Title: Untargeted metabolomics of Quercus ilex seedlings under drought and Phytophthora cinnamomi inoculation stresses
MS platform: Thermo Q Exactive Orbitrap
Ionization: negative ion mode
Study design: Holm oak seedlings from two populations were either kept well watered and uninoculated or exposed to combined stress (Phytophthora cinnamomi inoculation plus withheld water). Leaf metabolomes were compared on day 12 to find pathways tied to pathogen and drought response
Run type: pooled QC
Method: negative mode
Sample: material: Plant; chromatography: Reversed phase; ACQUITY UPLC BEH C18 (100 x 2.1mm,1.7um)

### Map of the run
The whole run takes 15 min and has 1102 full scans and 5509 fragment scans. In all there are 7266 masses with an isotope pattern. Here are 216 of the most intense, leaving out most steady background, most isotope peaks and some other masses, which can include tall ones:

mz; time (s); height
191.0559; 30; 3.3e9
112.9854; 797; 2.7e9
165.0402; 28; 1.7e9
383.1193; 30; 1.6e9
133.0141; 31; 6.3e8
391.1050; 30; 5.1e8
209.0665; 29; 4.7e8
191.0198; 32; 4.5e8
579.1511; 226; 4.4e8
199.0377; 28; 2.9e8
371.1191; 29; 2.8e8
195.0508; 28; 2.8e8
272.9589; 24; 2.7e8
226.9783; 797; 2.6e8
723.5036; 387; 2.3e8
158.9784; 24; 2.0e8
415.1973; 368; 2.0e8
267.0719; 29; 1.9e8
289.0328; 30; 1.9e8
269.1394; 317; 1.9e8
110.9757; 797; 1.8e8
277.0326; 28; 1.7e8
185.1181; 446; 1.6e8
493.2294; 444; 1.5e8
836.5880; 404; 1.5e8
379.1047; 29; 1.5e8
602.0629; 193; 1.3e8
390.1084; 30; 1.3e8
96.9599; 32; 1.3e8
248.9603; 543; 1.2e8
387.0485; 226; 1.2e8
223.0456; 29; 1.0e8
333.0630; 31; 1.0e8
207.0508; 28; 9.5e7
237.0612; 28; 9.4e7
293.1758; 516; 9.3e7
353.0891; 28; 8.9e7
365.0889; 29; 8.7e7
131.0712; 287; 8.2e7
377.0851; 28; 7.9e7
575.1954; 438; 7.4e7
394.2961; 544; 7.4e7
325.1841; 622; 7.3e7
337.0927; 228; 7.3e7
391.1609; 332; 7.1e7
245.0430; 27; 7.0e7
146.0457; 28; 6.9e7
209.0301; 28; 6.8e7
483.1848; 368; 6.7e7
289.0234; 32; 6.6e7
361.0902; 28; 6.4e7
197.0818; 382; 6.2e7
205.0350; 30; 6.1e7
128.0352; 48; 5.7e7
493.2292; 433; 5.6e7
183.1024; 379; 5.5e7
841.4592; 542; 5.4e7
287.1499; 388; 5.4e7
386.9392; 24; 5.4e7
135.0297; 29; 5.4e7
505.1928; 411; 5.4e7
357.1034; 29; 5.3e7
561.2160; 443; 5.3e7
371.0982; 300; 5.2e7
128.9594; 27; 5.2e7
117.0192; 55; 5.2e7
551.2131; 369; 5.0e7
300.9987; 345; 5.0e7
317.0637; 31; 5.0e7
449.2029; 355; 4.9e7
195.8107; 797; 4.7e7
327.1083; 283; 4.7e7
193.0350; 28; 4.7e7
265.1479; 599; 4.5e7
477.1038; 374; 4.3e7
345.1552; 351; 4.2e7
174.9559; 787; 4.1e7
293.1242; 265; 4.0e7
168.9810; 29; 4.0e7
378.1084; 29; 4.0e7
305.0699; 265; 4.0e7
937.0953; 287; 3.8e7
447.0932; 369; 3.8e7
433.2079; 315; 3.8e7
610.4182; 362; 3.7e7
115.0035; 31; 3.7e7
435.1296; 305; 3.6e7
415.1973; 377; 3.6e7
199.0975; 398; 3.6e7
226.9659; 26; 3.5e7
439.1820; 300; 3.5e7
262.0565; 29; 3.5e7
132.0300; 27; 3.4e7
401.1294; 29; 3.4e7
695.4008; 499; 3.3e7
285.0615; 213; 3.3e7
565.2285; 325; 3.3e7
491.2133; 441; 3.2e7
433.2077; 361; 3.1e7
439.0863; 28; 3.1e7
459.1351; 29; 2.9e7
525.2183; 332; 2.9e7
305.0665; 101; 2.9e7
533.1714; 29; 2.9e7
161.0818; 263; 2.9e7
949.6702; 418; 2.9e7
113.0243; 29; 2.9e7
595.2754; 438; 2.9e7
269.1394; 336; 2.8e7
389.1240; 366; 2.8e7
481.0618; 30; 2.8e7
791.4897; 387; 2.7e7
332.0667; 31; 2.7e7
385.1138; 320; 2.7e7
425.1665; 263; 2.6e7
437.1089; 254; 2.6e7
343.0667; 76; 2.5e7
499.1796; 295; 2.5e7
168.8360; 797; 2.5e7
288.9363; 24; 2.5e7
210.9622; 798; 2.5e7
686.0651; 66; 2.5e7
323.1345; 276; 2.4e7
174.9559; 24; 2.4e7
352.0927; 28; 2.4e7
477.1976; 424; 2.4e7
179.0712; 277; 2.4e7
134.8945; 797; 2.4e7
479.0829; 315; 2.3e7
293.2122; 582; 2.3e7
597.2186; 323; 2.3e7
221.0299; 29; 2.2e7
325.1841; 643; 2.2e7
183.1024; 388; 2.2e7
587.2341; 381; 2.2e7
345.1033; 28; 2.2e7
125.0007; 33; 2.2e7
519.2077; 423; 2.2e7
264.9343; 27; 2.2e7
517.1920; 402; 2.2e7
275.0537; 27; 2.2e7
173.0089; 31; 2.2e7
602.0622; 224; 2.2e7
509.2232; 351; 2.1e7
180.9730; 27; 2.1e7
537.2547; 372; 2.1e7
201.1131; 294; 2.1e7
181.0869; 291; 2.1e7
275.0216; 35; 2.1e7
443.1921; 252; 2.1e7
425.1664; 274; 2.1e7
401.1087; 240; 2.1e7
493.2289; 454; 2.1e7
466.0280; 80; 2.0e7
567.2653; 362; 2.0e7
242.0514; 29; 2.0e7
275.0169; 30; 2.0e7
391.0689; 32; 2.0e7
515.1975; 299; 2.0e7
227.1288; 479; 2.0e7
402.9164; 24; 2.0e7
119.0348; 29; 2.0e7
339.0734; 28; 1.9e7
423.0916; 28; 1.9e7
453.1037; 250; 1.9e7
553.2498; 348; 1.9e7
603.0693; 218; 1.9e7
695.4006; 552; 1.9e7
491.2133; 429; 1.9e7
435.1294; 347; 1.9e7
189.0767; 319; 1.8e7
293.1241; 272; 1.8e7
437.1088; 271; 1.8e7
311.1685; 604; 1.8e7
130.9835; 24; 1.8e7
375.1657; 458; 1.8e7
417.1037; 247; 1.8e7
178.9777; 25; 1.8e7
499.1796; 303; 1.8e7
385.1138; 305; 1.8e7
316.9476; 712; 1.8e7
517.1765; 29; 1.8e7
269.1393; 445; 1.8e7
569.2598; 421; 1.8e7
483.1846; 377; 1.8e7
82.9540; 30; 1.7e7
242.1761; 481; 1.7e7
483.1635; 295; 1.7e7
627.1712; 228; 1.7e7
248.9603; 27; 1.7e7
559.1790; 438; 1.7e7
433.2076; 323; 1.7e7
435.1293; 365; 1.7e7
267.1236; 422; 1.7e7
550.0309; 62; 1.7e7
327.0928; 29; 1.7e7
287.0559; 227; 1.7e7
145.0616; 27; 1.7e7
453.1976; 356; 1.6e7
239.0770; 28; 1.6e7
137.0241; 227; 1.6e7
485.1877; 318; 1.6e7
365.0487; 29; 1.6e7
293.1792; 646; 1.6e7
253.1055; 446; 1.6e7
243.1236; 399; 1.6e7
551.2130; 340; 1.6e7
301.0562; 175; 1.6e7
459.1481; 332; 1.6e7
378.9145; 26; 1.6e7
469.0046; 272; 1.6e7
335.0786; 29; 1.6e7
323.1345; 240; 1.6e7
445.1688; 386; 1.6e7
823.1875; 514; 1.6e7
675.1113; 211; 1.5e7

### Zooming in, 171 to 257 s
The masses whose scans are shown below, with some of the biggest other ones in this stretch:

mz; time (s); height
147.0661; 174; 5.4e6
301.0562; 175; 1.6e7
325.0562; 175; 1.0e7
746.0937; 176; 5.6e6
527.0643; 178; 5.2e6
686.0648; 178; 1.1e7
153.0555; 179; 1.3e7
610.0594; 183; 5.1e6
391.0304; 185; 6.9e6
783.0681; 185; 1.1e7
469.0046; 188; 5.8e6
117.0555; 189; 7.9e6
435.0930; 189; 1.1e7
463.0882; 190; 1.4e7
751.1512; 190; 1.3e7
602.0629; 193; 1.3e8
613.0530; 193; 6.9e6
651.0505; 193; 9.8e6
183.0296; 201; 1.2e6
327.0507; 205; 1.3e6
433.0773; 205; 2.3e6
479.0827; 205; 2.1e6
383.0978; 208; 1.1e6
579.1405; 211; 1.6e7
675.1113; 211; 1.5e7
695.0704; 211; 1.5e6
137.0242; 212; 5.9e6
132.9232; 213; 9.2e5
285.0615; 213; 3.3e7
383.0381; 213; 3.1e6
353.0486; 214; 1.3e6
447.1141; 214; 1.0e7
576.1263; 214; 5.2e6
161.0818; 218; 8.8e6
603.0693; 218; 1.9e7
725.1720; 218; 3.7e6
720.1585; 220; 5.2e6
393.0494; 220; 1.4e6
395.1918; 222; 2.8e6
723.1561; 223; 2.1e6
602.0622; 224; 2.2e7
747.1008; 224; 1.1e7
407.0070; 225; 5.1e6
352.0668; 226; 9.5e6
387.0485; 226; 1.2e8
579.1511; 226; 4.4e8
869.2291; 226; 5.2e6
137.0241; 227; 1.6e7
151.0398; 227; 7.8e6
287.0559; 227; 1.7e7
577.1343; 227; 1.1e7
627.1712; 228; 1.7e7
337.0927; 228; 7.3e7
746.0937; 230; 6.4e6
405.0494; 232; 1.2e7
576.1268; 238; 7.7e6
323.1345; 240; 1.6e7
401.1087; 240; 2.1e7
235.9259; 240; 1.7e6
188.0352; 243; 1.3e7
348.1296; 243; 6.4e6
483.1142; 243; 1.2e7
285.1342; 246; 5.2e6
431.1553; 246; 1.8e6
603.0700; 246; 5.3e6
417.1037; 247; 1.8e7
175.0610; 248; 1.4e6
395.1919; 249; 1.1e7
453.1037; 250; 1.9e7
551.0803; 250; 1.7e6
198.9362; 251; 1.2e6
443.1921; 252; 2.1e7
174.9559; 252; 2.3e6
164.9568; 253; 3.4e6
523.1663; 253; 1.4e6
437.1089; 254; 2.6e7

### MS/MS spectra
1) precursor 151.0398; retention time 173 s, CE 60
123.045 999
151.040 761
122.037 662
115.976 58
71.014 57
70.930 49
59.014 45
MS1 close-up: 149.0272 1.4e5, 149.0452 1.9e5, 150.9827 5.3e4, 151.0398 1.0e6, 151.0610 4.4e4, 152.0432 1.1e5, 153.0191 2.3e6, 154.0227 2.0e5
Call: Ion formula C8H7O3-; adduct and structure open. Estimated probability 1.00.
Peaks: 59.014 C2H3O2- (C6H4O lost) | 71.014 C3H3O2- (C5H4O lost) | 122.037 C7H6O2-• | 123.045 C7H7O2- (CO lost) | 151.040 C8H7O3- (precursor)

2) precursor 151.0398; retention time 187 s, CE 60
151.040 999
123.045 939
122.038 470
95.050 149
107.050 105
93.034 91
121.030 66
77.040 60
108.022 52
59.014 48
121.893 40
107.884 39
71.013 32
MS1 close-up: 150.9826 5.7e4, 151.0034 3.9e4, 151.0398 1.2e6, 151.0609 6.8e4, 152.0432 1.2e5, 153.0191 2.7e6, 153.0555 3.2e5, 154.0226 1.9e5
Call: Ion formula C8H7O3-; adduct and structure open. Estimated probability 1.00.
Peaks: 59.014 C2H3O2- (C6H4O lost) | 77.040 C6H5- (C2H2O3 lost) | 93.034 C6H5O- (C2H2O2 lost) | 95.050 C6H7O- (C2O2 lost) | 107.050 C7H7O- (CO2 lost) | 121.030 C7H5O2- (CH2O lost) | 122.038 C7H6O2-• | 123.045 C7H7O2- (CO lost) | 151.040 C8H7O3- (precursor)

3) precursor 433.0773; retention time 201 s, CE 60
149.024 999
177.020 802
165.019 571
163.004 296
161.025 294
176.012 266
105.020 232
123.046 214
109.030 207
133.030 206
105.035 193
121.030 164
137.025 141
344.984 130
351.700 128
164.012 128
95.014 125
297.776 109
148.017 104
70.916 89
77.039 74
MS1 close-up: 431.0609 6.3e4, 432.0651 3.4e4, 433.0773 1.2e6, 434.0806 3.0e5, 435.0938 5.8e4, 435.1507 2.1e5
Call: C20H17O11-; most likely C20H18O11 as [M-H]-. No structure assigned. Estimated probability 0.93.
Peaks: 77.039 C6H5- | 95.014 C5H3O2- | 105.020 C3H5O4- | 105.035 C7H5O- | 109.030 C6H5O2- | 121.030 C7H5O2- | 123.046 C7H7O2- | 133.030 C8H5O2- | 137.025 C7H5O3- | 149.024 C8H5O3- | 161.025 C9H5O3- | 165.019 C8H5O4- | 177.020 C9H5O4-

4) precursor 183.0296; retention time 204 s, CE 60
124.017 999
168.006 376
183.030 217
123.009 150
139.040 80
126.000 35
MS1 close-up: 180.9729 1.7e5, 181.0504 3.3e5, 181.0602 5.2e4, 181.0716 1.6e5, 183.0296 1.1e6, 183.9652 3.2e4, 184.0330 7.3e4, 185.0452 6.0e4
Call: Ion formula C8H7O5-; adduct and structure open. Estimated probability 1.00. Class: Benzene and substituted derivatives.
Peaks: 124.017 C6H4O3-• | 139.040 C7H7O3- (CO2 lost) | 168.006 C7H4O5-• | 183.030 C8H7O5- (precursor)

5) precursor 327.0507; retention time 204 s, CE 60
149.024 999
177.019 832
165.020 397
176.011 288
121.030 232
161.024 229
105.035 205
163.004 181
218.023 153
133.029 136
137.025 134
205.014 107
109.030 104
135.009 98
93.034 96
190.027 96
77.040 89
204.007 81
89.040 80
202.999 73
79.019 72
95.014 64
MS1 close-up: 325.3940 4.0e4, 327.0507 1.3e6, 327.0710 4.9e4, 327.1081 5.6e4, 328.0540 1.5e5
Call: Ion formula C17H11O7-; adduct and structure open. Estimated probability 1.00.
Peaks: 77.040 C6H5- | 79.019 C5H3O- | 89.040 C7H5- | 93.034 C6H5O- | 95.014 C5H3O2- | 105.035 C7H5O- | 109.030 C6H5O2- | 121.030 C7H5O2- | 133.029 C8H5O2- | 137.025 C7H5O3- | 149.024 C8H5O3- | 161.024 C9H5O3- | 165.020 C8H5O4- | 177.019 C9H5O4- | 218.023 C11H6O5-•

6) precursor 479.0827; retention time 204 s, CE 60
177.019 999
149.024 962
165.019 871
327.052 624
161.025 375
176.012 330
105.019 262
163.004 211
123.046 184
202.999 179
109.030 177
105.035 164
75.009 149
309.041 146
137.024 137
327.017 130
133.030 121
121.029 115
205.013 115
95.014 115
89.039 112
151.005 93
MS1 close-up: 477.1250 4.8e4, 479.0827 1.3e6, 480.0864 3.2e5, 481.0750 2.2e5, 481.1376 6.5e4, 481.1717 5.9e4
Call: Comes out with scan 3, and the two masses fit one molecule, C20H18O11, as [M-H]- there and [M+HCOO]- here. The ion is then C21H19O13-.
Peaks: 75.009 C2H3O3- | 89.039 C7H5- | 95.014 C5H3O2- | 105.019 C3H5O4- | 105.035 C7H5O- | 109.030 C6H5O2- | 121.029 C7H5O2- | 123.046 C7H7O2- | 133.030 C8H5O2- | 137.024 C7H5O3- | 149.024 C8H5O3- | 161.025 C9H5O3- | 165.019 C8H5O4- | 177.019 C9H5O4- | 309.041 C17H9O6- | 327.052 C17H11O7-

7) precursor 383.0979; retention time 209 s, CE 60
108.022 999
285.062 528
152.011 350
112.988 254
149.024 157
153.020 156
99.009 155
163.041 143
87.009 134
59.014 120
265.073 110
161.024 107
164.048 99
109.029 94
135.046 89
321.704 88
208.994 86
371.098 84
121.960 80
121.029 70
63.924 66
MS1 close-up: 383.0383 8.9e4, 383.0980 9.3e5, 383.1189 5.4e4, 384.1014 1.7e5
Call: Ion formula C17H19O10-; adduct and structure open. Estimated probability 0.93.
Peaks: 59.014 C2H3O2- | 87.009 C3H3O3- | 99.009 C4H3O3- | 108.022 C6H4O2-• | 109.029 C6H5O2- | 112.988 C4HO4- | 121.029 C7H5O2- | 135.046 C8H7O2- | 149.024 C8H5O3- | 152.011 C7H4O4-• | 153.020 C7H5O4- | 161.024 C9H5O3- | 163.041 C9H7O3- | 208.994 C5H5O9- | 285.062 C12H13O8- (C5H6O2 lost)

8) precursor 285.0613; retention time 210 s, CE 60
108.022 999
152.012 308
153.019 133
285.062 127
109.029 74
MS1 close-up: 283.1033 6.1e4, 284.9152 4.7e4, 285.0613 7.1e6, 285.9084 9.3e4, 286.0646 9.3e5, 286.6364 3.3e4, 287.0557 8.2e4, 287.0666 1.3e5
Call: Tentatively O=C(O)c1cc(OC2OCC(O)C(O)C2O)ccc1O or a related isomer (C12H14O8, [M-H]-). Estimated probability 0.53. Class: Organooxygen compounds.
Peaks: 108.022 C6H4O2-• | 109.029 C6H5O2- | 152.012 C7H4O4-• | 153.019 C7H5O4- | 285.062 C12H13O8- (precursor)
Ranked candidates for C12H14O8 [M-H]-: O=C(O)c1cc(OC2OCC(O)C(O)C2O)ccc1O 0.41 | 2,3-dihydroxybenzoic acid, O=C(O)c1cccc(OC2OCC(O)C(O)C2O)c1O 0.04 | not listed 0.55

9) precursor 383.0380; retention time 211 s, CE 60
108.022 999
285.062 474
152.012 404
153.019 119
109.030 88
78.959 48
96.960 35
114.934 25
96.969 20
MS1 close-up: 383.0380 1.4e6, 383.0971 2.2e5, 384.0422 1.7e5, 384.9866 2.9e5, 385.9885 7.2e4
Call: Level 4: C12H17O12P | [M-H]-.
Peaks: 78.959 O3P- | 108.022 C6H4O2-• | 109.030 C6H5O2- | 152.012 C7H4O4-• | 153.019 C7H5O4- | 285.062 C12H13O8- (H3PO4 lost)

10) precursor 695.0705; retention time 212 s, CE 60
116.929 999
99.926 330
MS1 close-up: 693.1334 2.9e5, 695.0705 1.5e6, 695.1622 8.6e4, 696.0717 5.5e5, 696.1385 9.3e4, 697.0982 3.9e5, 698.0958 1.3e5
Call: Reads as inorganic or metal-containing ion. Estimated probability 0.65.

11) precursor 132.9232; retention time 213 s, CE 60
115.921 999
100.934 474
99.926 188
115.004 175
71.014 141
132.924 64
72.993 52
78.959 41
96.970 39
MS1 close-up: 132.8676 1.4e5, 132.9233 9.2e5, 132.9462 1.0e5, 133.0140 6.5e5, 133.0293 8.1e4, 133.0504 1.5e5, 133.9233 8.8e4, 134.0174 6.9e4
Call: Reads as inorganic or metal-containing ion. Estimated probability 0.80. The spectrum may be mixed.

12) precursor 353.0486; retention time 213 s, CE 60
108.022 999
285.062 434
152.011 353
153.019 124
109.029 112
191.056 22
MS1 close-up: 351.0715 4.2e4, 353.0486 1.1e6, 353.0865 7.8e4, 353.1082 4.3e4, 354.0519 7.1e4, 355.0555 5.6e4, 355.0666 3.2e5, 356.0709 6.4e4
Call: Elutes with scan 8, and the two masses fit one molecule, C12H14O8, as [M-H]- there and [M-H+HCOONa]- here. Tentatively O=C(O)c1cc(OC2OCC(O)C(O)C2O)ccc1O or a related isomer (C12H14O8, [M-H+HCOONa]-). Estimated probability 0.51. Class: Organooxygen compounds. Another ion of the same compound would help confirm this.
Peaks: 108.022 C6H4O2-• | 109.029 C6H5O2- | 152.011 C7H4O4-• | 153.019 C7H5O4- | 285.062 C12H13O8- (CHNaO2 lost)

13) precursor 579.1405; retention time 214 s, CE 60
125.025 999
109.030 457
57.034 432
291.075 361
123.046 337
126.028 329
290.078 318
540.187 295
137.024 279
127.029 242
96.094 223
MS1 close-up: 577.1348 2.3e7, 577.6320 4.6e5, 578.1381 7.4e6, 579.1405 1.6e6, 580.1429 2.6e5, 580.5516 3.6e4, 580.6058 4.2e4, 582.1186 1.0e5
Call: Low-mass fragments fit 137.024 C7H5O3-, 125.025 C6H5O3-, 109.030 C6H5O2-, 57.034 C3H5O-. No formula scored well. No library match.

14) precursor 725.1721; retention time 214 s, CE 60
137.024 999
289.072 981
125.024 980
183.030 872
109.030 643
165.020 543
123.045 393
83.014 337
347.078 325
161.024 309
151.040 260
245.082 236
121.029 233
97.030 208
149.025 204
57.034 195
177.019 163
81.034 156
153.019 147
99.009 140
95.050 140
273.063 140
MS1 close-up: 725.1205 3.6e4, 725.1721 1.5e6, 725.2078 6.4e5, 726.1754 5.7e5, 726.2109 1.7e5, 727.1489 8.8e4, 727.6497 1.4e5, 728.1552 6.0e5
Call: C35H33O17-; most likely C35H34O17 as [M-H]-. No structure assigned. Estimated probability 0.75.
Peaks: 57.034 C3H5O- | 81.034 C5H5O- | 83.014 C4H3O2- | 95.050 C6H7O- | 97.030 C5H5O2- | 99.009 C4H3O3- | 109.030 C6H5O2- | 121.029 C7H5O2- | 123.045 C7H7O2- | 125.024 C6H5O3- | 137.024 C7H5O3- | 149.025 C8H5O3- | 151.040 C8H7O3- | 153.019 C7H5O4- | 161.024 C9H5O3- | 165.020 C8H5O4- | 177.019 C9H5O4- | 183.030 C8H7O5- | 245.082 C14H13O4- | 289.072 C15H13O6- | 347.078 C17H15O8-

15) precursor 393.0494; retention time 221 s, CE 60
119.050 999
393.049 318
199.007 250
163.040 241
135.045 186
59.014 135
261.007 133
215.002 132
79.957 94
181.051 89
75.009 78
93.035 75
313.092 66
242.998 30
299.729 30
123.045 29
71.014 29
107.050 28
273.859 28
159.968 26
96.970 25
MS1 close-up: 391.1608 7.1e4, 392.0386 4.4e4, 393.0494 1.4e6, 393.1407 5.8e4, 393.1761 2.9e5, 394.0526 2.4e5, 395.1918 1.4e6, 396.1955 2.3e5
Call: C14H17O11S-; most likely C14H18O11S as [M-H]-. No structure assigned. Estimated probability 0.97.
Peaks: 59.014 C2H3O2- | 75.009 C2H3O3- | 93.035 C6H5O- | 119.050 C8H7O- | 135.045 C8H7O2- | 163.040 C9H7O3- | 181.051 C9H9O4- | 199.007 C8H7O4S- | 215.002 C8H7O5S- | 261.007 C9H9O7S- | 313.092 C14H17O8- (SO3 lost) | 393.049 C14H17O11S- (precursor)

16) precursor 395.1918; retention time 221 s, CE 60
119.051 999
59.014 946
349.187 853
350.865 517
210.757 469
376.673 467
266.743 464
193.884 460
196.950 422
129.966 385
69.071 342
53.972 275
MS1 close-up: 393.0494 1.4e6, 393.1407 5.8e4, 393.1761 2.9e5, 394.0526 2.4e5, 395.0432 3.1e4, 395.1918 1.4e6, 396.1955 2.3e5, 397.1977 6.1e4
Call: Tentative composition C17H31O10-. Some main peaks are unassigned, so the spectrum may be mixed.

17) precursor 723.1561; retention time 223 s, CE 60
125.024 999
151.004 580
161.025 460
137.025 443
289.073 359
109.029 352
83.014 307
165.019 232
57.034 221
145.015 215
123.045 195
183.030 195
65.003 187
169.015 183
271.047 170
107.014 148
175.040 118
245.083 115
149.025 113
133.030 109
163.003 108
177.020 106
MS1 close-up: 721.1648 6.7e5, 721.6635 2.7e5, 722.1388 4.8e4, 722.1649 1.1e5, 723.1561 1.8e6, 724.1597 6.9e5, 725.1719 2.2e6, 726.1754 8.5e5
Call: Tentative composition C35H31O17-. Estimated probability 0.78.
Peaks: 57.034 C3H5O- | 65.003 C4HO- | 83.014 C4H3O2- | 109.029 C6H5O2- | 123.045 C7H7O2- | 125.024 C6H5O3- | 133.030 C8H5O2- | 137.025 C7H5O3- | 145.015 C5H5O5- | 149.025 C8H5O3- | 161.025 C9H5O3- | 165.019 C8H5O4- | 169.015 C7H5O5- | 175.040 C10H7O3- | 177.020 C9H5O4- | 183.030 C8H7O5- | 245.083 C14H13O4- | 271.047 C11H11O8- | 289.073 C15H13O6-

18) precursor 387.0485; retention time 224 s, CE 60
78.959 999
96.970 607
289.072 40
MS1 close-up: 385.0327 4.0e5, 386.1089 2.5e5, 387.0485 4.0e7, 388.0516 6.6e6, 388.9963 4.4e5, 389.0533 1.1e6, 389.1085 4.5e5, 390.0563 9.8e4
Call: C15H16O10P-; most likely C15H17O10P as [M-H]-. No structure assigned. Estimated probability 0.76.
Peaks: 78.959 O3P- | 96.970 H2O4P- | 289.072 C15H13O6- (H3PO4 lost)

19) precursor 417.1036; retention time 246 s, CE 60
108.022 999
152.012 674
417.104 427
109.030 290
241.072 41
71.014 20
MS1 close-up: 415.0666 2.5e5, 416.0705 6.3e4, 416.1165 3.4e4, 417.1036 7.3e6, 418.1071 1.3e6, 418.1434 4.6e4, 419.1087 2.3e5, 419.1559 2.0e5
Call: Tentatively O=C(O)c1cc(OC2OCC(O)C(O)C2OC2OCC(O)(CO)C2O)ccc1O or a related isomer (C17H22O12, [M-H]-). Estimated probability 0.52.
Peaks: 108.022 C6H4O2-• | 109.030 C6H5O2- | 152.012 C7H4O4-• | 241.072 C11H13O6- | 417.104 C17H21O12- (precursor)
Ranked candidates for C17H22O12 [M-H]-: O=C(O)c1cc(OC2OCC(O)C(O)C2OC2OCC(O)(CO)C2O)ccc1O 0.30 | not listed 0.70

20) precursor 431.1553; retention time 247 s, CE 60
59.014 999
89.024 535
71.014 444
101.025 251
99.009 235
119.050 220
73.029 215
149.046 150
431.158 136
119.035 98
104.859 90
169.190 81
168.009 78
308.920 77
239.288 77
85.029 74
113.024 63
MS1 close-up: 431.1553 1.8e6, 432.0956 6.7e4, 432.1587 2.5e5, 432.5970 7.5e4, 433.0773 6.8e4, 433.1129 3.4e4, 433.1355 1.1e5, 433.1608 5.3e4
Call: [M-H]- of C19H28O11; probably osmanthuside H, OCC1(O)COC(OCC2OC(OCCc3ccc(O)cc3)C(O)C(O)C2O)C1O or a near isomer. Estimated probability 0.89. Class: Phenols.
Peaks: 59.014 C2H3O2- | 71.014 C3H3O2- | 73.029 C3H5O2- | 85.029 C4H5O2- | 89.024 C3H5O3- | 99.009 C4H3O3- | 101.025 C4H5O3- | 113.024 C5H5O3- | 119.035 C4H7O4- | 119.050 C8H7O- | 149.046 C5H9O5- | 431.158 C19H27O11- (precursor)
Ranked candidates for C19H28O11 [M-H]-: osmanthuside H, OCC1(O)COC(OCC2OC(OCCc3ccc(O)cc3)C(O)C(O)C2O)C1O 0.36 | not listed 0.64

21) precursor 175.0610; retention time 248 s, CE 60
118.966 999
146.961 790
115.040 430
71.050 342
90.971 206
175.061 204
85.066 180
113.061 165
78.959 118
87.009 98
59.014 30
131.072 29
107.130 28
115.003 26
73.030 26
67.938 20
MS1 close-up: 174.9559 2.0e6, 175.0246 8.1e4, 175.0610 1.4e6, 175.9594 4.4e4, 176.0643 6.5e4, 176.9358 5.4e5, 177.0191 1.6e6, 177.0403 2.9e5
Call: Ion formula C7H11O5-; adduct and structure open. Some main peaks are unassigned, so the spectrum may be mixed. The spectrum may be mixed.

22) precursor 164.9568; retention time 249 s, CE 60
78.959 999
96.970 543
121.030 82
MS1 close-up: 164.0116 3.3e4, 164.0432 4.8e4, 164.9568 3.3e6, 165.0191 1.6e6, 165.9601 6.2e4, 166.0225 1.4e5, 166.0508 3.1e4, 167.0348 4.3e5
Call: Tentatively dihydroxymethyl dihydrogen phosphate, O=P(O)(O)OC(O)O or a related isomer (CH5O6P, [M+Na-2H]-). Another ion of the same compound would help confirm this. Estimated probability 0.51.
Peaks: 78.959 O3P- (CH3NaO3 lost) | 96.970 H2O4P- (CHNaO2 lost)

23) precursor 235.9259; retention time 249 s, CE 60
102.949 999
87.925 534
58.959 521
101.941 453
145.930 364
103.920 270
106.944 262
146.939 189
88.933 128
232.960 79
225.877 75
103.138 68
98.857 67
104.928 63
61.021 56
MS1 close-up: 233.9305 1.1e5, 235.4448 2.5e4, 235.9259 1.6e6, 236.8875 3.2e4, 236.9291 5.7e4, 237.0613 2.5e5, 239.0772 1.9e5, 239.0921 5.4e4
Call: Reads as inorganic or metal-containing ion. Estimated probability 0.80.

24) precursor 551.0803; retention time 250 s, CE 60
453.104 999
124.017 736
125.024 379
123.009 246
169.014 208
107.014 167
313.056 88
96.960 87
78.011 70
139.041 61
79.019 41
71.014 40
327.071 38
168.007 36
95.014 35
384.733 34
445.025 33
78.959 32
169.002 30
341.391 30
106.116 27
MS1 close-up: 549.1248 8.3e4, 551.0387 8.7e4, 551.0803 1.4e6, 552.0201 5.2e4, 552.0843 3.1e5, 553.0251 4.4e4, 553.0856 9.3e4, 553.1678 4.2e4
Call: Losses from the precursor: H3PO4 to 453.104. Low-mass fragments fit 125.024 C6H5O3-. No formula scored well. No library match.

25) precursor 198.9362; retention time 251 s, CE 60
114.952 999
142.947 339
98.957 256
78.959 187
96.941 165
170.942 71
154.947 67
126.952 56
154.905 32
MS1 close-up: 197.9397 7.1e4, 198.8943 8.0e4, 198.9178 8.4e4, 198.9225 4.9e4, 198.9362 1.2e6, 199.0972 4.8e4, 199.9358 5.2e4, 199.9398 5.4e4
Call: Reads as inorganic or metal-containing ion. Estimated probability 0.80.

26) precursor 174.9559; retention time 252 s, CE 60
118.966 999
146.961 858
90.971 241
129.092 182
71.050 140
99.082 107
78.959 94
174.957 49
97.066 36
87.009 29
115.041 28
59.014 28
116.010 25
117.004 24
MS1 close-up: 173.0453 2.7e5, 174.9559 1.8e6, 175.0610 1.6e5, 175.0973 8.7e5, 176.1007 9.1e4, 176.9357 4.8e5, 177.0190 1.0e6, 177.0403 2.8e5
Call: Reads as inorganic or metal-containing ion. Estimated probability 0.80.

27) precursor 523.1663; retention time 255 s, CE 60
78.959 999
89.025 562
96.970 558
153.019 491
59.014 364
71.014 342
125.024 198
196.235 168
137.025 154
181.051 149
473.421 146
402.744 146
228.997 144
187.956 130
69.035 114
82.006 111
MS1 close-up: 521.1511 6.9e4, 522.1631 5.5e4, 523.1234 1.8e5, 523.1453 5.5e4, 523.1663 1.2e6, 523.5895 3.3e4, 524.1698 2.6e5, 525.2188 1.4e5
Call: Ion formula C21H31O15-; adduct and structure open. Estimated probability 0.99.
Peaks: 59.014 C2H3O2- | 69.035 C4H5O- | 71.014 C3H3O2- | 82.006 C4H2O2-• | 89.025 C3H5O3- | 125.024 C6H5O3- | 137.025 C7H5O3- | 153.019 C7H5O4- | 181.051 C9H9O4-

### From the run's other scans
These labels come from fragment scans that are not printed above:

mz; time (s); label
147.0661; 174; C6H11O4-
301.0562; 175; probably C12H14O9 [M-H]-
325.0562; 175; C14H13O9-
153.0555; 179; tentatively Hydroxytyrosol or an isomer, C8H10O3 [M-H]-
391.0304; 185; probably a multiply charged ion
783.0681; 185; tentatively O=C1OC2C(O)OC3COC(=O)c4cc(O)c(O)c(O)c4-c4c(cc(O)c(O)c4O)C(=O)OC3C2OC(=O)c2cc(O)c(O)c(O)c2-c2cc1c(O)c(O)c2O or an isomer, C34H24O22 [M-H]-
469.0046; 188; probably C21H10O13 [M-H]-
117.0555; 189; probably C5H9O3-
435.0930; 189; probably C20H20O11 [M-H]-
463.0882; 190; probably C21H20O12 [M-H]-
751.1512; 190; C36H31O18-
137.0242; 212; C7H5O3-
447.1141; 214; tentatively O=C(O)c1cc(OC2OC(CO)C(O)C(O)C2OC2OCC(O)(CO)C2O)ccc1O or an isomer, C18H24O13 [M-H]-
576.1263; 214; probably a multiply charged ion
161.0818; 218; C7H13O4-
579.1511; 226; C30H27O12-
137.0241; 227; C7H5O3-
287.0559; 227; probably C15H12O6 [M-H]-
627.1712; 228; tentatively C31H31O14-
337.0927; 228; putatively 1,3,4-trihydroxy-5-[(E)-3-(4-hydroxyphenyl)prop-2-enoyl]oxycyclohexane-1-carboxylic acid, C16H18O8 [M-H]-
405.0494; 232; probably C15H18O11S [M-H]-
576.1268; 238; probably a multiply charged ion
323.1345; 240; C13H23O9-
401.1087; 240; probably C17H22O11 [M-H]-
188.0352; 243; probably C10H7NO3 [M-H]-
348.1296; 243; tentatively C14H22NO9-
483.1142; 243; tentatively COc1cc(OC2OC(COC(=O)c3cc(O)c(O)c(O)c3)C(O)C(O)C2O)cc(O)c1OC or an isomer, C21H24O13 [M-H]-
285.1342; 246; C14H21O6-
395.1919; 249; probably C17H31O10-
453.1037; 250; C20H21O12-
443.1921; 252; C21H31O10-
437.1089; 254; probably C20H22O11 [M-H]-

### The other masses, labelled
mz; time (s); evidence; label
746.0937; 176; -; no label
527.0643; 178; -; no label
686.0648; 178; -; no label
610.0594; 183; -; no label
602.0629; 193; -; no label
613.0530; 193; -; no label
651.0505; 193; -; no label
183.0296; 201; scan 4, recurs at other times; C8H7O5- (perhaps background, or a peak's tail)
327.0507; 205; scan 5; C17H11O7-
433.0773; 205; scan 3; probably C20H18O11 [M-H]-
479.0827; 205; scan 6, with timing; probably [M+HCOO]- of the molecule that gives 433.0773 (C20H18O11)
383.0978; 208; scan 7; C17H19O10-
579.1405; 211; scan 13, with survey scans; probably an isotope peak of 577.1353
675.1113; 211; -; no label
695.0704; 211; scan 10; probably an inorganic or metal-containing ion
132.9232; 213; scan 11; probably an inorganic or metal-containing ion
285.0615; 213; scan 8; tentatively O=C(O)c1cc(OC2OCC(O)C(O)C2O)ccc1O or an isomer, C12H14O8 [M-H]-
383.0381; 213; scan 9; probably C12H17O12P [M-H]-
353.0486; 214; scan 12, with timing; probably [M-H+HCOONa]- of the molecule that gives 285.0615 (tentatively O=C(O)c1cc(OC2OCC(O)C(O)C2O)ccc1O or an isomer)
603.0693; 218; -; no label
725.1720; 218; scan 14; probably C35H34O17 [M-H]-
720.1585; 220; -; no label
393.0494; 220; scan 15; probably C14H18O11S [M-H]-
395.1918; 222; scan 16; tentatively C17H31O10- (the spectrum may be mixed)
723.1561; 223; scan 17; tentatively C35H31O17-
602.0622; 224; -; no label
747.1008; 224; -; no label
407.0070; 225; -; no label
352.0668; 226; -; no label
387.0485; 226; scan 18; probably C15H17O10P [M-H]-
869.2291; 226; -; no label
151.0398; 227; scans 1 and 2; C8H7O3-
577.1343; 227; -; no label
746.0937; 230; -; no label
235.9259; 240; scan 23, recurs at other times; probably an inorganic or metal-containing ion (perhaps background, or a peak's tail)
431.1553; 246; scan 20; likely osmanthuside H or an isomer, C19H28O11 [M-H]-
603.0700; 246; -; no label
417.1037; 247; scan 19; tentatively O=C(O)c1cc(OC2OCC(O)C(O)C2OC2OCC(O)(CO)C2O)ccc1O or an isomer, C17H22O12 [M-H]-
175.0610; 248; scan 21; probably C7H11O5- (the spectrum may be mixed)
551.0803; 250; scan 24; no label
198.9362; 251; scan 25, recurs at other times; probably an inorganic or metal-containing ion (perhaps background, or a peak's tail)
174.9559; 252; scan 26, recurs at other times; probably an inorganic or metal-containing ion (perhaps background, or a peak's tail)
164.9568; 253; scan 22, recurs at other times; tentatively dihydroxymethyl dihydrogen phosphate or an isomer, CH5O6P [M+Na-2H]- (perhaps background, or a peak's tail)
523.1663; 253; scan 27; C21H31O15-

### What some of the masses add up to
- At 205 s, 2 masses probably come from one molecule, C20H18O11: 433.0773 [M-H]- and 479.0827 [M+HCOO]-.
- At 213 s, 2 masses probably come from one molecule, tentatively O=C(O)c1cc(OC2OCC(O)C(O)C2O)ccc1O or an isomer (C12H14O8): 285.0615 [M-H]- and 353.0486 [M-H+HCOONa]-.